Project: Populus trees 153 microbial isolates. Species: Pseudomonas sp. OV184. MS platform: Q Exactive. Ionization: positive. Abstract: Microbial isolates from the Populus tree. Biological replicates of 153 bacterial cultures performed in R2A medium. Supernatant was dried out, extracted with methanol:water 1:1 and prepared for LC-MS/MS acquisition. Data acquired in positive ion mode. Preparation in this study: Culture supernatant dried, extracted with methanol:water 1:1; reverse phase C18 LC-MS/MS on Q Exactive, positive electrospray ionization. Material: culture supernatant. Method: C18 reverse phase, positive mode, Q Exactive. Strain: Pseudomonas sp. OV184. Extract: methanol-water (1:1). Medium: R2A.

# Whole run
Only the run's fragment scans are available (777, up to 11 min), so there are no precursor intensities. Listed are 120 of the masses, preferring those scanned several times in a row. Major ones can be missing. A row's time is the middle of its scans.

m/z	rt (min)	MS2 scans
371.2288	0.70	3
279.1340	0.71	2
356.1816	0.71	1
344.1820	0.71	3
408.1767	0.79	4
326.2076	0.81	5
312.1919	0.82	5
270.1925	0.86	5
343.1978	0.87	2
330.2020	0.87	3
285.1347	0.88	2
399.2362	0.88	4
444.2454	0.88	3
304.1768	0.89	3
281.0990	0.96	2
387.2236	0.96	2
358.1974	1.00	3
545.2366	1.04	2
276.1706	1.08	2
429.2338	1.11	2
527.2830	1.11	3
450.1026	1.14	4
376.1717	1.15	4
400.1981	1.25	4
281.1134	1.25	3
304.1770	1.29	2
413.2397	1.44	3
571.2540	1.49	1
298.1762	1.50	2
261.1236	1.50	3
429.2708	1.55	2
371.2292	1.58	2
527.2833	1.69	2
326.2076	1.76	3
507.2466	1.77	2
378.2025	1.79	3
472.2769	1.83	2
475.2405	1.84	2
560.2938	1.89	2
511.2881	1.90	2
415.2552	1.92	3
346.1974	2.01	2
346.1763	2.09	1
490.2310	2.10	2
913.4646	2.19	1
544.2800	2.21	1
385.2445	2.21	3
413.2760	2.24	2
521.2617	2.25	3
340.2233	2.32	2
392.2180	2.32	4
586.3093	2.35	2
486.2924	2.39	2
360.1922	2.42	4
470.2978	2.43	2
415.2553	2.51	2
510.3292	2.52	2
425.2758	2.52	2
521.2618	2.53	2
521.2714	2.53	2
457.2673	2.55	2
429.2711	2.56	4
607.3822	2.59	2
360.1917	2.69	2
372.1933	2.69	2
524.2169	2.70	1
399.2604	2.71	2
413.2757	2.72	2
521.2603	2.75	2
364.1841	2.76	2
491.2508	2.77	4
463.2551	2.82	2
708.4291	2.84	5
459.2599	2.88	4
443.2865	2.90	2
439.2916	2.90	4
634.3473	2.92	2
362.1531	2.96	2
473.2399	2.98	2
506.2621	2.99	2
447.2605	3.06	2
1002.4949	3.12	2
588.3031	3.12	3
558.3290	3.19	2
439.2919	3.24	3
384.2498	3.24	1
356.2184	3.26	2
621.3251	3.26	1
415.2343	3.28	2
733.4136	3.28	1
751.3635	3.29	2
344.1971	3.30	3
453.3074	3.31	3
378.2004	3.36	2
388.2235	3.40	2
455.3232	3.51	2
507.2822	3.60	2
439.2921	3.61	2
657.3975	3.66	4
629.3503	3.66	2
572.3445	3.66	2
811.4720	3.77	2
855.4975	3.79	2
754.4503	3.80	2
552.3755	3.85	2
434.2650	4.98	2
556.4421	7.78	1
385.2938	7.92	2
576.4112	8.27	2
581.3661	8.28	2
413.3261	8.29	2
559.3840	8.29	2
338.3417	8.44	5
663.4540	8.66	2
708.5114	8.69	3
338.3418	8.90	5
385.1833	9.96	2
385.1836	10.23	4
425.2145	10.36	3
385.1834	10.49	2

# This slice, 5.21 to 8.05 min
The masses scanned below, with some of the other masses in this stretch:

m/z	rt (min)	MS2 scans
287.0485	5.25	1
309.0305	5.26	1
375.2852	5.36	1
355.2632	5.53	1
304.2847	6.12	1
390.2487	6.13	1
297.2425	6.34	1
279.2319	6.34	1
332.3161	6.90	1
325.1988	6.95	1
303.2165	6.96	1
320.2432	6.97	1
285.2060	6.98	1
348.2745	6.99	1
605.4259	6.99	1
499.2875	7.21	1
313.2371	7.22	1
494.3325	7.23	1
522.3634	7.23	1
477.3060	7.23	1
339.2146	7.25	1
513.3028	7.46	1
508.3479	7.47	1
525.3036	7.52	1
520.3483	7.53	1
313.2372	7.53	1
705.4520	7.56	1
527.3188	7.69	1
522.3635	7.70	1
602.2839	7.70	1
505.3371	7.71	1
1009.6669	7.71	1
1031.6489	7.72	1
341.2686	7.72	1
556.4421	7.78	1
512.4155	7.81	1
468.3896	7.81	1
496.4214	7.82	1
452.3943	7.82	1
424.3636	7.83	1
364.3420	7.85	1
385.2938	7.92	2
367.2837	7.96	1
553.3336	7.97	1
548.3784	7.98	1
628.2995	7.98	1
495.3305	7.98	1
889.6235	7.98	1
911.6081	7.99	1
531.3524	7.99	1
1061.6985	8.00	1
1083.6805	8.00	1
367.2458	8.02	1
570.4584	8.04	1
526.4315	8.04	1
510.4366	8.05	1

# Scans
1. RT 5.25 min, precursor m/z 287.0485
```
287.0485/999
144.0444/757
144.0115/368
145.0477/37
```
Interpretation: Ion C14H11N2O3S+, likely [M+H]+ of C14H10N2O3S; structure open.
Possible structures for C14H10N2O3S [M+H]+ (probability): methyl 2-(1H-indole-3-carbonyl)-1,3-thiazole-4-carboxylate, COC(=O)c1csc(C(=O)c2c[nH]c3ccccc23)n1 0.07; Cc1sc(C(=O)c2c[nH]c3ccccc23)nc1C(=O)O 0.05; O=C(O)c1csc(CC(=O)c2c[nH]c3ccccc23)n1 (in silico) 0.05; O=C(O)Cc1csc(C(=O)c2c[nH]c3ccccc23)n1 (in silico) 0.03; other 0.80
Annotated peaks: 144.0115 = C5H6NO2S+; 144.0444 = C9H6NO+; 287.0485 = precursor

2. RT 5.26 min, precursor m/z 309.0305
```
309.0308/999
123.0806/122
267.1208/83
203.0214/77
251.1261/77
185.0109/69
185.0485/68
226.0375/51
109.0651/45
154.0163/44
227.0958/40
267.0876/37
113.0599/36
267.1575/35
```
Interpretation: Elutes with scan 1, and together they fit one molecule, C14H10N2O3S, as [M+H]+ there and [M+Na]+ here. That would make the ion C14H10N2NaO3S+.

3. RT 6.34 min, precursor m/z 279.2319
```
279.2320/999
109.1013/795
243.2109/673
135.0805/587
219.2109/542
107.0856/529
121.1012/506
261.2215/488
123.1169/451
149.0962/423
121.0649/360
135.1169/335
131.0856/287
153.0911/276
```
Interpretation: Ion formula C18H31O2+; adduct and structure open.
Annotated peaks: 107.0856 = C8H11+; 109.1013 = C8H13+; 121.0649 = C8H9O+; 121.1012 = C9H13+; 123.1169 = C9H15+; 131.0856 = C10H11+; 135.0805 = C9H11O+; 135.1169 = C10H15+; 149.0962 = C10H13O+; 153.0911 = C9H13O2+; 219.2109 = C16H27+; 243.2109 = C18H27+; 261.2215 = C18H29O+; 279.2320 = precursor

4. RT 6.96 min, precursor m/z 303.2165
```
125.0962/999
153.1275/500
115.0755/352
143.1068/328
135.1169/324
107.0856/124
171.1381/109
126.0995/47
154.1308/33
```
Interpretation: Ion C16H31O5+, likely [M+H]+ of C16H30O5; structure open.
Possible structures for C16H30O5 [M+H]+ (probability): 3-(3-hydroxydecanoyloxy)hexanoic acid, CCCCCCCC(O)CC(=O)OC(CCC)CC(=O)O 0.13; 3-(3-hydroxyhexanoyloxy)decanoic acid, CCCCCCCC(CC(=O)O)OC(=O)CC(O)CCC 0.05; other 0.82
Annotated peaks: 107.0856 = C8H11+; 115.0755 = C6H11O2+; 125.0962 = C8H13O+; 135.1169 = C10H15+; 143.1068 = C8H15O2+; 153.1275 = C10H17O+; 171.1381 = C10H19O2+

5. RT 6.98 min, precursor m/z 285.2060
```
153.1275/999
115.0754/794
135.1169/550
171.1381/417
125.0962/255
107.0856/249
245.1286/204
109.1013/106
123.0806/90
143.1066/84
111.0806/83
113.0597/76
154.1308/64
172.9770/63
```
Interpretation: Appears at about the same time as scan 4, and together they fit one molecule, C16H30O5, as [M+H]+ there and [M+H-H2O]+ here. That would make the ion C16H29O4+.
Annotated peaks: 107.0856 = C8H11+; 109.1013 = C8H13+; 111.0806 = C7H11O+; 113.0597 = C6H9O2+; 115.0754 = C6H11O2+; 123.0806 = C8H11O+; 125.0962 = C8H13O+; 135.1169 = C10H15+; 143.1066 = C8H15O2+; 153.1275 = C10H17O+; 171.1381 = C10H19O2+

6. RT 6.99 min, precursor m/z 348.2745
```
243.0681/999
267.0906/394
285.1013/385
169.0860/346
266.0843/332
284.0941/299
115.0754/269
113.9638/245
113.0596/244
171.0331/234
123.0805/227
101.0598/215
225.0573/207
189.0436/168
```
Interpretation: Low-mass fragments fit 123.0805 C8H11O+, 115.0754 C6H11O2+, 113.0596 C6H9O2+, 101.0598 C5H9O2+.

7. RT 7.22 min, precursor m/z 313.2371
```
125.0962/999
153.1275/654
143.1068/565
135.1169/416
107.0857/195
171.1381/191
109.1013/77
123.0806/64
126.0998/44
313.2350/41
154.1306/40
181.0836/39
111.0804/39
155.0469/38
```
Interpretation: Ion formula C18H33O4+; adduct and structure open.
Annotated peaks: 107.0857 = C8H11+; 109.1013 = C8H13+; 123.0806 = C8H11O+; 125.0962 = C8H13O+; 135.1169 = C10H15+; 143.1068 = C8H15O2+; 153.1275 = C10H17O+; 171.1381 = C10H19O2+; 313.2350 = precursor

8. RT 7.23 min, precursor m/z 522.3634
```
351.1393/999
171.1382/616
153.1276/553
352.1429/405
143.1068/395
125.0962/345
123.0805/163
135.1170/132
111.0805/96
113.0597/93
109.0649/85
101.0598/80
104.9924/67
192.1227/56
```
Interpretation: Tentative composition C26H52NO9+.
Annotated peaks: 101.0598 = C5H9O2+; 109.0649 = C7H9O+; 111.0805 = C7H11O+; 113.0597 = C6H9O2+; 123.0805 = C8H11O+; 125.0962 = C8H13O+; 135.1170 = C10H15+; 143.1068 = C8H15O2+; 153.1276 = C10H17O+; 171.1382 = C10H19O2+; 192.1227 = C8H18NO4+

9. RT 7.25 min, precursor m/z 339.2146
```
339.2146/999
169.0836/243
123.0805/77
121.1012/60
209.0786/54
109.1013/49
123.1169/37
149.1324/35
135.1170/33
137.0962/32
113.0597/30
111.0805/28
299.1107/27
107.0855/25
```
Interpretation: Tentative composition C17H32NaO5+. This ion alone may not settle the call.
Annotated peaks: 107.0855 = C8H11+; 109.1013 = C8H13+; 111.0805 = C7H11O+; 113.0597 = C6H9O2+; 121.1012 = C9H13+; 123.0805 = C8H11O+; 123.1169 = C9H15+; 135.1170 = C10H15+; 137.0962 = C9H13O+; 149.1324 = C11H17+; 169.0836 = C7H14NaO3+; 209.0786 = C9H14NaO4+; 339.2146 = precursor

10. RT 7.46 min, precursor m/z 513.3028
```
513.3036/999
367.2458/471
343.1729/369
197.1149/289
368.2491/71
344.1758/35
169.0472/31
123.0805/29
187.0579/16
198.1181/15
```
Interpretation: Ion C25H46NaO9+, likely [M+Na]+ of C25H46O9; structure open.
Possible structures for C25H46O9 [M+Na]+ (probability): CCCCCCCC(CC(=O)O)OC(=O)CC(CCCCCC)OC1OC(C)C(O)C(O)C1O 0.24; CCCCCCCC(CC(=O)OC(CCCCCC)CC(=O)O)OC1OC(C)C(O)C(O)C1O (in silico) 0.03; other 0.73
Annotated peaks: 123.0805 = C8H11O+; 169.0472 = C6H10NaO4+; 197.1149 = C9H18NaO3+; 343.1729 = C15H28NaO7+; 367.2458 = C19H36NaO5+; 513.3036 = precursor

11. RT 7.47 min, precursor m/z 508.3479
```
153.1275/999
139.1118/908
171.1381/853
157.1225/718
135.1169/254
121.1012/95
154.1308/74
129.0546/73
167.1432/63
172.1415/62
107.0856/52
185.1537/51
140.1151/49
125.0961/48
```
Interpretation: Elutes with scan 10, and the two masses fit one molecule, C25H46O9, as [M+Na]+ there and [M+NH4]+ here. That would make the ion C25H50NO9+.
Possible structures for C25H46O9 [M+NH4]+ (probability): CCCCCCCC(CC(=O)O)OC(=O)CC(CCCCCC)OC1OC(C)C(O)C(O)C1O 0.13; CCCCCCCC(CC(=O)OC(CCCCCC)CC(=O)O)OC1OC(C)C(O)C(O)C1O (in silico) 0.05; other 0.82
Annotated peaks: 107.0856 = C8H11+; 121.1012 = C9H13+; 125.0961 = C8H13O+; 129.0546 = C6H9O3+; 135.1169 = C10H15+; 139.1118 = C9H15O+; 153.1275 = C10H17O+; 157.1225 = C9H17O2+; 167.1432 = C11H19O+; 171.1381 = C10H19O2+; 185.1537 = C11H21O2+

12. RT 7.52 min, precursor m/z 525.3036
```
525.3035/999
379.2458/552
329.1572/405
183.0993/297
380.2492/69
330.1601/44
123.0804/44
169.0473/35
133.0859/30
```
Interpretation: Ion C26H46NaO9+, likely [M+Na]+ of C26H46O9; structure open.
Annotated peaks: 123.0804 = C8H11O+; 133.0859 = C6H13O3+; 169.0473 = C6H10NaO4+; 183.0993 = C8H16NaO3+; 329.1572 = C14H26NaO7+; 379.2458 = C20H36NaO5+; 525.3035 = precursor

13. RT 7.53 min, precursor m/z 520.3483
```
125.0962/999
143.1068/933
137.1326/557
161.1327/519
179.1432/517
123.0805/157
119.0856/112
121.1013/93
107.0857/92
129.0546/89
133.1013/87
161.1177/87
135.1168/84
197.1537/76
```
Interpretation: Comes out with scan 12, and together they fit one molecule, C26H46O9, as [M+Na]+ there and [M+NH4]+ here. That would make the ion C26H50NO9+.
Annotated peaks: 107.0857 = C8H11+; 119.0856 = C9H11+; 121.1013 = C9H13+; 123.0805 = C8H11O+; 125.0962 = C8H13O+; 129.0546 = C6H9O3+; 133.1013 = C10H13+; 135.1168 = C10H15+; 137.1326 = C10H17+; 143.1068 = C8H15O2+; 161.1177 = C8H17O3+; 161.1327 = C12H17+; 179.1432 = C12H19O+; 197.1537 = C12H21O2+

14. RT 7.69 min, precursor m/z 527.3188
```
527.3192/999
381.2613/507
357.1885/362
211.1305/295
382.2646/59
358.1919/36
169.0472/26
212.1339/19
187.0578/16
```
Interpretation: Likely Rha-C10-C10, CCCCCCCC(CC(=O)O)OC(=O)CC(CCCCCCC)OC1OC(C)C(O)C(O)C1O or a close isomer (C26H48O9, [M+Na]+). Likely class: Fatty Acyls.
Annotated peaks: 169.0472 = C6H10NaO4+; 211.1305 = C10H20NaO3+; 357.1885 = C16H30NaO7+; 381.2613 = C20H38NaO5+; 527.3192 = precursor

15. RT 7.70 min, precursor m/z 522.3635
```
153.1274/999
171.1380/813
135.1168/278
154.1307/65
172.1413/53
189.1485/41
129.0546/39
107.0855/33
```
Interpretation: Comes out with scan 14, and together they fit one molecule, C26H48O9, as [M+Na]+ there and [M+NH4]+ here. Likely Rha-C10-C10, CCCCCCCC(CC(=O)O)OC(=O)CC(CCCCCCC)OC1OC(C)C(O)C(O)C1O or a close isomer (C26H48O9, [M+NH4]+).
Annotated peaks: 135.1168 = C10H15+; 153.1274 = C10H17O+; 171.1380 = C10H19O2+; 189.1485 = C10H21O3+

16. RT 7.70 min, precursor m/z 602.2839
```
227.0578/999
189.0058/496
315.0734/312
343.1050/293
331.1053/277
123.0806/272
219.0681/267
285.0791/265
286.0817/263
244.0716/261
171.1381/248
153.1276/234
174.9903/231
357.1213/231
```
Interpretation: Low-mass fragments fit 171.1381 C10H19O2+, 153.1276 C10H17O+, 123.0806 C8H11O+.

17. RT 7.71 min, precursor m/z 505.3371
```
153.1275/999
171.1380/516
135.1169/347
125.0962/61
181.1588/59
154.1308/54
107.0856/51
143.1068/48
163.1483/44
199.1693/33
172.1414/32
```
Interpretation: Appears at about the same time as scan 14, and the two masses fit one molecule, C26H48O9, as [M+Na]+ there and [M+H]+ here. [M+H]+ of Rha-C10-C10 (C26H48O9); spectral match. C1(C)OC(OC(CCCCCCC)CC(=O)OC(CCCCCCC)CC(=O)O)C(O)C(O)C1O A positional isomer or stereoisomer could give the same spectrum.
Annotated peaks: 107.0856 = C8H11+; 125.0962 = C8H13O+; 135.1169 = C10H15+; 153.1275 = C10H17O+; 171.1380 = C10H19O2+; 199.1693 = C12H23O2+

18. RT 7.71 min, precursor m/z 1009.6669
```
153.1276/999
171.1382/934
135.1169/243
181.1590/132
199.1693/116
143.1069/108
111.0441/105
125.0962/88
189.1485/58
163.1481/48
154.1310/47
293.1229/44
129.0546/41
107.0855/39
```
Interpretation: Likely Rha-C10-C10, CCCCCCCC(CC(=O)O)OC(=O)CC(CCCCCCC)OC1OC(C)C(O)C(O)C1O or a close isomer (C26H48O9, [2M+H]+). Likely class: Fatty Acyls. This ion alone may not settle the call.
Annotated peaks: 111.0441 = C6H7O2+; 125.0962 = C8H13O+; 129.0546 = C6H9O3+; 135.1169 = C10H15+; 143.1069 = C8H15O2+; 153.1276 = C10H17O+; 163.1481 = C12H19+; 171.1382 = C10H19O2+; 181.1590 = C12H21O+; 189.1485 = C10H21O3+; 199.1693 = C12H23O2+; 293.1229 = C12H21O8+

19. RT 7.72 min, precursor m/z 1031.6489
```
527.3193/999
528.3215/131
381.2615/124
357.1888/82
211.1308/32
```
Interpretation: Appears at about the same time as scan 14, and the two masses fit one molecule, C26H48O9, as [M+Na]+ there and [2M+Na]+ here. So this ion is probably C52H96NaO18+.

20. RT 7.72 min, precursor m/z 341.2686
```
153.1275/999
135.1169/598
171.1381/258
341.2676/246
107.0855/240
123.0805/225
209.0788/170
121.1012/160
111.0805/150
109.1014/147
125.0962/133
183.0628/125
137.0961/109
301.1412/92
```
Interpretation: Ion formula C20H37O4+; adduct and structure open.
Annotated peaks: 107.0855 = C8H11+; 109.1014 = C8H13+; 111.0805 = C7H11O+; 121.1012 = C9H13+; 123.0805 = C8H11O+; 125.0962 = C8H13O+; 135.1169 = C10H15+; 137.0961 = C9H13O+; 153.1275 = C10H17O+; 171.1381 = C10H19O2+; 341.2676 = precursor

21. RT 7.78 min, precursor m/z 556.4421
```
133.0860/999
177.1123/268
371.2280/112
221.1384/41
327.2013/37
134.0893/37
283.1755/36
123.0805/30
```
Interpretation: [M+NH4]+ of C28H58O9; a weak lead is Octaethylene glycol monododecyl ether, CCCCCCCCCCCCOCCOCCOCCOCCOCCOCCOCCOCCO or something close to it.
Annotated peaks: 133.0860 = C6H13O3+; 177.1123 = C8H17O4+; 221.1384 = C10H21O5+; 371.2280 = C16H35O9+

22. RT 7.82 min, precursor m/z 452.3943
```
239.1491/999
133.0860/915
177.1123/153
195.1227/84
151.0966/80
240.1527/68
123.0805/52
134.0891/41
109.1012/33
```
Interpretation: Ion C24H54NO6+, likely [M+NH4]+ of C24H50O6; structure open. Likely class: Organooxygen compounds.
Annotated peaks: 123.0805 = C8H11O+; 151.0966 = C6H15O4+; 195.1227 = C8H19O5+; 239.1491 = C10H23O6+

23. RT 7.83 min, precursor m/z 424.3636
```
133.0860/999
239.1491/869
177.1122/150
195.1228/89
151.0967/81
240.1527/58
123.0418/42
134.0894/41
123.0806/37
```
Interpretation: Likely Laureth-5, CCCCCCCCCCCCOCCOCCOCCOCCOCCO or a close isomer (C22H46O6, [M+NH4]+).
Possible structures for C22H46O6 [M+NH4]+ (probability): Laureth-5, CCCCCCCCCCCCOCCOCCOCCOCCOCCO 0.44; CCCCCCCCCCC(C)OCCOCCOCCOCCOCCO 0.17; CCCCCCCCCC(CC)OCCOCCOCCOCCOCCO 0.04; CCCCCCCC(CCCC)OCCOCCOCCOCCOCCO 0.03; other 0.32
Annotated peaks: 151.0967 = C6H15O4+; 195.1228 = C8H19O5+; 239.1491 = C10H23O6+

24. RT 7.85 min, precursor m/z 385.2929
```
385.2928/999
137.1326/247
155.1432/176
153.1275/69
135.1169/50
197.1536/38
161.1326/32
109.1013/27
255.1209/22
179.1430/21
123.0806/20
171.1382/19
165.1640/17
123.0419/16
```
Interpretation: [M+Na]+ of C20H42O5; a weak lead is 3,6,9,12-Tetraoxatetracosan-1-ol, CCCCCCCCCCCCOCCOCCOCCOCCO or something close to it. This ion alone may not settle the call.
Annotated peaks: 109.1013 = C8H13+; 123.0806 = C8H11O+; 135.1169 = C10H15+; 137.1326 = C10H17+; 153.1275 = C10H17O+; 155.1432 = C10H19O+; 161.1326 = C12H17+; 165.1640 = C12H21+; 171.1382 = C10H19O2+; 179.1430 = C12H19O+; 197.1536 = C12H21O2+; 385.2928 = precursor

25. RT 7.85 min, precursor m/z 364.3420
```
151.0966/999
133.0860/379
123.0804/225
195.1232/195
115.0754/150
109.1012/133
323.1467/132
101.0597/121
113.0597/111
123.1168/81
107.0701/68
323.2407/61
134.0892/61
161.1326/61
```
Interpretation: Tentative composition C20H46NO4+. This spectrum alone may not be enough to confirm it.
Possible structures for C20H42O4 [M+NH4]+ (probability): 1-[2-[2-(2-methoxyethoxy)ethoxy]ethoxy]tridecane, CCCCCCCCCCCCCOCCOCCOCCOC 0.35; other 0.65
Annotated peaks: 101.0597 = C5H9O2+; 107.0701 = C4H11O3+; 109.1012 = C8H13+; 113.0597 = C6H9O2+; 115.0754 = C6H11O2+; 123.0804 = C8H11O+; 123.1168 = C9H15+; 151.0966 = C6H15O4+; 161.1326 = C12H17+

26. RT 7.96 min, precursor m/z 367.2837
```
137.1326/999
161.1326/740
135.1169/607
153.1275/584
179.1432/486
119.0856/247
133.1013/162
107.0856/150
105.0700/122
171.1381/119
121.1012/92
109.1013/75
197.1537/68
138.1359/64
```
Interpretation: Ion formula C22H39O4+; adduct and structure open. Likely class: Fatty Acyls.
Annotated peaks: 105.0700 = C8H9+; 107.0856 = C8H11+; 109.1013 = C8H13+; 119.0856 = C9H11+; 121.1012 = C9H13+; 133.1013 = C10H13+; 135.1169 = C10H15+; 137.1326 = C10H17+; 153.1275 = C10H17O+; 161.1326 = C12H17+; 171.1381 = C10H19O2+; 179.1432 = C12H19O+; 197.1537 = C12H21O2+

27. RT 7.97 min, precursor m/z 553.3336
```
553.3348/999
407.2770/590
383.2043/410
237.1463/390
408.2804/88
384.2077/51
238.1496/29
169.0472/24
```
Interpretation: Ion C28H50NaO9+, likely [M+Na]+ of C28H50O9; structure open.
Annotated peaks: 169.0472 = C6H10NaO4+; 237.1463 = C12H22NaO3+; 383.2043 = C18H32NaO7+; 407.2770 = C22H40NaO5+; 553.3348 = precursor

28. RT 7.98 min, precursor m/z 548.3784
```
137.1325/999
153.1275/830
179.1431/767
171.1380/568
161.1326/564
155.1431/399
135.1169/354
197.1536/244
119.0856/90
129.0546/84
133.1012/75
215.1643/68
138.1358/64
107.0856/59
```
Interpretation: Elutes with scan 27, and the two masses fit one molecule, C28H50O9, as [M+Na]+ there and [M+NH4]+ here. That would make the ion C28H54NO9+.
Possible structures for C28H50O9 [M+NH4]+ (probability): CCCCCCC=CCC(CC(=O)OC(CCCCCCC)CC(=O)O)OC1OC(C)C(O)C(O)C1O 0.29; CCCCCCC=CCC(CC(=O)O)OC(=O)CC(CCCCCCC)OC1OC(C)C(O)C(O)C1O (in silico) 0.04; other 0.67
Annotated peaks: 107.0856 = C8H11+; 119.0856 = C9H11+; 129.0546 = C6H9O3+; 133.1012 = C10H13+; 135.1169 = C10H15+; 137.1325 = C10H17+; 153.1275 = C10H17O+; 155.1431 = C10H19O+; 161.1326 = C12H17+; 171.1380 = C10H19O2+; 179.1431 = C12H19O+; 197.1536 = C12H21O2+; 215.1643 = C12H23O3+

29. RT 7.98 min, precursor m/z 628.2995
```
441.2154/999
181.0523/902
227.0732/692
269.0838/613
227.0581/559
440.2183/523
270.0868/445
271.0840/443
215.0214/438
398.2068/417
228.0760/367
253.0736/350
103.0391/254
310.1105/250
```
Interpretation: Low-mass fragments fit 103.0391 C4H7O3+.

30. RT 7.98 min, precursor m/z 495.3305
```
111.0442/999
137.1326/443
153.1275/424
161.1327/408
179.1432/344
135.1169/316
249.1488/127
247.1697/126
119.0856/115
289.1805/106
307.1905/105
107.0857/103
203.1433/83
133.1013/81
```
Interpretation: Low-mass fragments fit 161.1327 C12H17+, 153.1275 C10H17O+, 137.1326 C10H17+, 135.1169 C10H15+, 133.1013 C10H13+, 119.0856 C9H11+, 111.0442 C6H7O2+, 107.0857 C8H11+. Formula candidates: C28H47O7+ 0.39.

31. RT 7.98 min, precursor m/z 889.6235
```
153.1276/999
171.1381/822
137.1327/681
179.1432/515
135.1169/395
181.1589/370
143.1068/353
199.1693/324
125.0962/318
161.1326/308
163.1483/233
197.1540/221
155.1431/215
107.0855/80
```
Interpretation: Low-mass fragments fit 171.1381 C10H19O2+, 163.1483 C12H19+, 161.1326 C12H17+, 155.1431 C10H19O+, 153.1276 C10H17O+, 143.1068 C8H15O2+, 137.1327 C10H17+, 135.1169 C10H15+, 125.0962 C8H13O+, 107.0855 C8H11+.

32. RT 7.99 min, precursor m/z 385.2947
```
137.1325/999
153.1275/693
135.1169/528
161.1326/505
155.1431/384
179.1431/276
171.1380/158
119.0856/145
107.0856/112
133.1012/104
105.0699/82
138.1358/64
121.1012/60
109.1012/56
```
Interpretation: Tentative composition C22H41O5+.
Annotated peaks: 105.0699 = C8H9+; 107.0856 = C8H11+; 109.1012 = C8H13+; 119.0856 = C9H11+; 121.1012 = C9H13+; 133.1012 = C10H13+; 135.1169 = C10H15+; 137.1325 = C10H17+; 153.1275 = C10H17O+; 155.1431 = C10H19O+; 161.1326 = C12H17+; 171.1380 = C10H19O2+; 179.1431 = C12H19O+

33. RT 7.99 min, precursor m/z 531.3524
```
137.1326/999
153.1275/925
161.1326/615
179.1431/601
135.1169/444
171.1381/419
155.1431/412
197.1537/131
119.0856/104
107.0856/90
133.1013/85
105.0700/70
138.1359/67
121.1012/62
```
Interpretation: Appears at about the same time as scan 27, and together they fit one molecule, C28H50O9, as [M+Na]+ there and [M+H]+ here. That would make the ion C28H51O9+.
Annotated peaks: 105.0700 = C8H9+; 107.0856 = C8H11+; 119.0856 = C9H11+; 121.1012 = C9H13+; 133.1013 = C10H13+; 135.1169 = C10H15+; 137.1326 = C10H17+; 153.1275 = C10H17O+; 155.1431 = C10H19O+; 161.1326 = C12H17+; 171.1381 = C10H19O2+; 179.1431 = C12H19O+; 197.1537 = C12H21O2+

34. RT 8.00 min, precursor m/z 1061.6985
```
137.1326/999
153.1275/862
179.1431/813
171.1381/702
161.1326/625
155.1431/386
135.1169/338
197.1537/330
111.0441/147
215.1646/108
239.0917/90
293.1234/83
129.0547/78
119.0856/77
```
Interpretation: [2M+H]+ of C28H50O9; a weak lead is CCCCC=CCC(CC(=O)OC(CCCCCCCCC)CC(=O)O)OC1OC(C)C(O)C(O)C1O or something close to it. This ion alone may not settle the call.
Annotated peaks: 111.0441 = C6H7O2+; 119.0856 = C9H11+; 129.0547 = C6H9O3+; 135.1169 = C10H15+; 137.1326 = C10H17+; 153.1275 = C10H17O+; 155.1431 = C10H19O+; 161.1326 = C12H17+; 171.1381 = C10H19O2+; 179.1431 = C12H19O+; 197.1537 = C12H21O2+; 215.1646 = C12H23O3+; 239.0917 = C12H15O5+; 293.1234 = C12H21O8+

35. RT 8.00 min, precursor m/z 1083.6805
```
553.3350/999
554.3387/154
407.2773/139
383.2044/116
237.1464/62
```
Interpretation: Appears at about the same time as scan 34, and the two masses fit one molecule, C28H50O9, as [2M+H]+ there and [2M+Na]+ here. The ion is then C56H100NaO18+.

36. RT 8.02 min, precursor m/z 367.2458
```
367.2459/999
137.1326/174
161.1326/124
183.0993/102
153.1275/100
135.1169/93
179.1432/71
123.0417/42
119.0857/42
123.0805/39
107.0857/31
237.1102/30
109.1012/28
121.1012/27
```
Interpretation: Tentative composition C19H36NaO5+.
Possible structures for C19H36O5 [M+Na]+ (probability): bempedoic acid, CC(C)(CCCCCC(O)CCCCCC(C)(C)C(=O)O)C(=O)O 0.09; 3-(11,11-dimethyldodecyl)-3-hydroxypentanedioic acid, CC(C)(C)CCCCCCCCCCC(O)(CC(=O)O)CC(=O)O 0.03; other 0.88
Annotated peaks: 107.0857 = C8H11+; 109.1012 = C8H13+; 119.0857 = C9H11+; 121.1012 = C9H13+; 123.0417 = C5H8NaO2+; 123.0805 = C8H11O+; 135.1169 = C10H15+; 137.1326 = C10H17+; 153.1275 = C10H17O+; 161.1326 = C12H17+; 179.1432 = C12H19O+; 183.0993 = C8H16NaO3+; 237.1102 = C11H18NaO4+; 367.2459 = precursor

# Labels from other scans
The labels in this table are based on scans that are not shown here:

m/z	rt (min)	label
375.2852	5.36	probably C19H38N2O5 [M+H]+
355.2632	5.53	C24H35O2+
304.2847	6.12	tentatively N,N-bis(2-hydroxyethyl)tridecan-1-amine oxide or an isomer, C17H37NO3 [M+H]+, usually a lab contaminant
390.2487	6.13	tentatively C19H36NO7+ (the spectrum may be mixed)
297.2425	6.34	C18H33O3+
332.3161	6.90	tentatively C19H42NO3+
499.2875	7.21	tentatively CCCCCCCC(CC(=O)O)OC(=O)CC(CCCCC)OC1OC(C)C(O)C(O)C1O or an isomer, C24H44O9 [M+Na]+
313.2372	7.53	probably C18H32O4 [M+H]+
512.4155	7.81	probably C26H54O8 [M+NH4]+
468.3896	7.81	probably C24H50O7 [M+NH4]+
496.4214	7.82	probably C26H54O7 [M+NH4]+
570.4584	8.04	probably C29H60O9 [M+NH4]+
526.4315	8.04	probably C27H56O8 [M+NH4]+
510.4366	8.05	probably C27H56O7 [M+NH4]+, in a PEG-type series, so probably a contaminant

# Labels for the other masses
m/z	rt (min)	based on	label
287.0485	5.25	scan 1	probably C14H10N2O3S [M+H]+
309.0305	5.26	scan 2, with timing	probably [M+Na]+ of the molecule that gives 287.0485 (C14H10N2O3S)
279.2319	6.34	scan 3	C18H31O2+
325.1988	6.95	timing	probably [M+Na]+ of the molecule that gives 303.2165 (C16H30O5)
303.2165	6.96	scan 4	probably C16H30O5 [M+H]+
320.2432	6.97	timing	probably [M+NH4]+ of the molecule that gives 303.2165 (C16H30O5)
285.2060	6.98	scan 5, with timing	probably [M+H-H2O]+ of the molecule that gives 303.2165 (C16H30O5)
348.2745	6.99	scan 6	unknown
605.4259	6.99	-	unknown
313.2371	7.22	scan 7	C18H33O4+
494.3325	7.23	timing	probably [M+NH4]+ of the molecule that gives 499.2875 (C24H44O9)
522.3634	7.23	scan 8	tentatively C26H52NO9+
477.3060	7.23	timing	probably [M+H]+ of the molecule that gives 499.2875 (C24H44O9)
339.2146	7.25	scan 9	tentatively C17H32NaO5+
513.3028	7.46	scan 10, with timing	probably [M+Na]+ of the molecule that gives 508.3479 (C25H46O9)
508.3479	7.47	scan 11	probably C25H46O9 [M+NH4]+
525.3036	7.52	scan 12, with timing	probably [M+Na]+ of the molecule that gives 520.3483 (C26H46O9)
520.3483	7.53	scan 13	probably C26H46O9 [M+NH4]+
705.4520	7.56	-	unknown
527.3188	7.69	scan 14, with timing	probably [M+Na]+ of the molecule that gives 505.3371 (putatively Rha-C10-C10 or an isomer)
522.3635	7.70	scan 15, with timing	probably [M+NH4]+ of the molecule that gives 505.3371 (putatively Rha-C10-C10 or an isomer)
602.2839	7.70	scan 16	unknown
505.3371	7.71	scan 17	putatively Rha-C10-C10 or an isomer, C26H48O9 [M+H]+
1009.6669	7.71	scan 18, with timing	probably [2M+H]+ of the molecule that gives 505.3371 (putatively Rha-C10-C10 or an isomer)
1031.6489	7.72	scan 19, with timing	probably [2M+Na]+ of the molecule that gives 505.3371 (putatively Rha-C10-C10 or an isomer)
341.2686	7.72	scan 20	C20H37O4+
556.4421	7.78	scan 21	tentatively Octaethylene glycol monododecyl ether or an isomer, C28H58O9 [M+NH4]+, usually a lab contaminant
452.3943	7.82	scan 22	probably C24H50O6 [M+NH4]+
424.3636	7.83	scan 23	likely Laureth-5 or an isomer, C22H46O6 [M+NH4]+, usually a lab contaminant
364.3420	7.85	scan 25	tentatively C20H46NO4+
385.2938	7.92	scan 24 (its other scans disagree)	tentatively 3,6,9,12-Tetraoxatetracosan-1-ol or an isomer, C20H42O5 [M+Na]+, usually a lab contaminant
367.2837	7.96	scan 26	C22H39O4+
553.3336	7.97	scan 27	probably C28H50O9 [M+Na]+
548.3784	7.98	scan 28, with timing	probably [M+NH4]+ of the molecule that gives 1061.6985 (C28H50O9)
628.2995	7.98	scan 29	unknown
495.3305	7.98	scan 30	unknown
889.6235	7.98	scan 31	unknown
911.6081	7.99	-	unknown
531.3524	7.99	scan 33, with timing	probably [M+H]+ of the molecule that gives 1061.6985 (C28H50O9)
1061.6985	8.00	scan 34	tentatively CCCCC=CCC(CC(=O)OC(CCCCCCCCC)CC(=O)O)OC1OC(C)C(O)C(O)C1O or an isomer, C28H50O9 [2M+H]+
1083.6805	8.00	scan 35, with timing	probably [2M+Na]+ of the molecule that gives 1061.6985 (C28H50O9)
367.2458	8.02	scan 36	tentatively C19H36NaO5+

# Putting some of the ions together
- At 5.25 min, 2 masses probably come from one molecule, C14H10N2O3S: 287.0485 [M+H]+ and 309.0305 [M+Na]+.
- At 6.96 min, 4 masses probably come from one molecule, C16H30O5: 303.2165 [M+H]+, 325.1988 [M+Na]+, 320.2432 [M+NH4]+ and 285.2060 [M+H-H2O]+.
- At 7.21 min, 3 masses probably come from one molecule, tentatively CCCCCCCC(CC(=O)O)OC(=O)CC(CCCCC)OC1OC(C)C(O)C(O)C1O or an isomer (C24H44O9): 499.2875 [M+Na]+, 477.3060 [M+H]+ and 494.3325 [M+NH4]+.
- At 7.47 min, 2 masses probably come from one molecule, C25H46O9: 508.3479 [M+NH4]+ and 513.3028 [M+Na]+.
- At 7.53 min, 2 masses probably come from one molecule, C26H46O9: 520.3483 [M+NH4]+ and 525.3036 [M+Na]+.
- At 7.71 min, 5 masses probably come from one molecule, putatively Rha-C10-C10 or an isomer (C26H48O9): 505.3371 [M+H]+, 527.3188 [M+Na]+, 522.3635 [M+NH4]+, 1009.6669 [2M+H]+ and 1031.6489 [2M+Na]+.
- At 8.00 min, 4 masses probably come from one molecule, tentatively CCCCC=CCC(CC(=O)OC(CCCCCCCCC)CC(=O)O)OC1OC(C)C(O)C(O)C1O or an isomer (C28H50O9): 1061.6985 [2M+H]+, 531.3524 [M+H]+, 548.3784 [M+NH4]+ and 1083.6805 [2M+Na]+.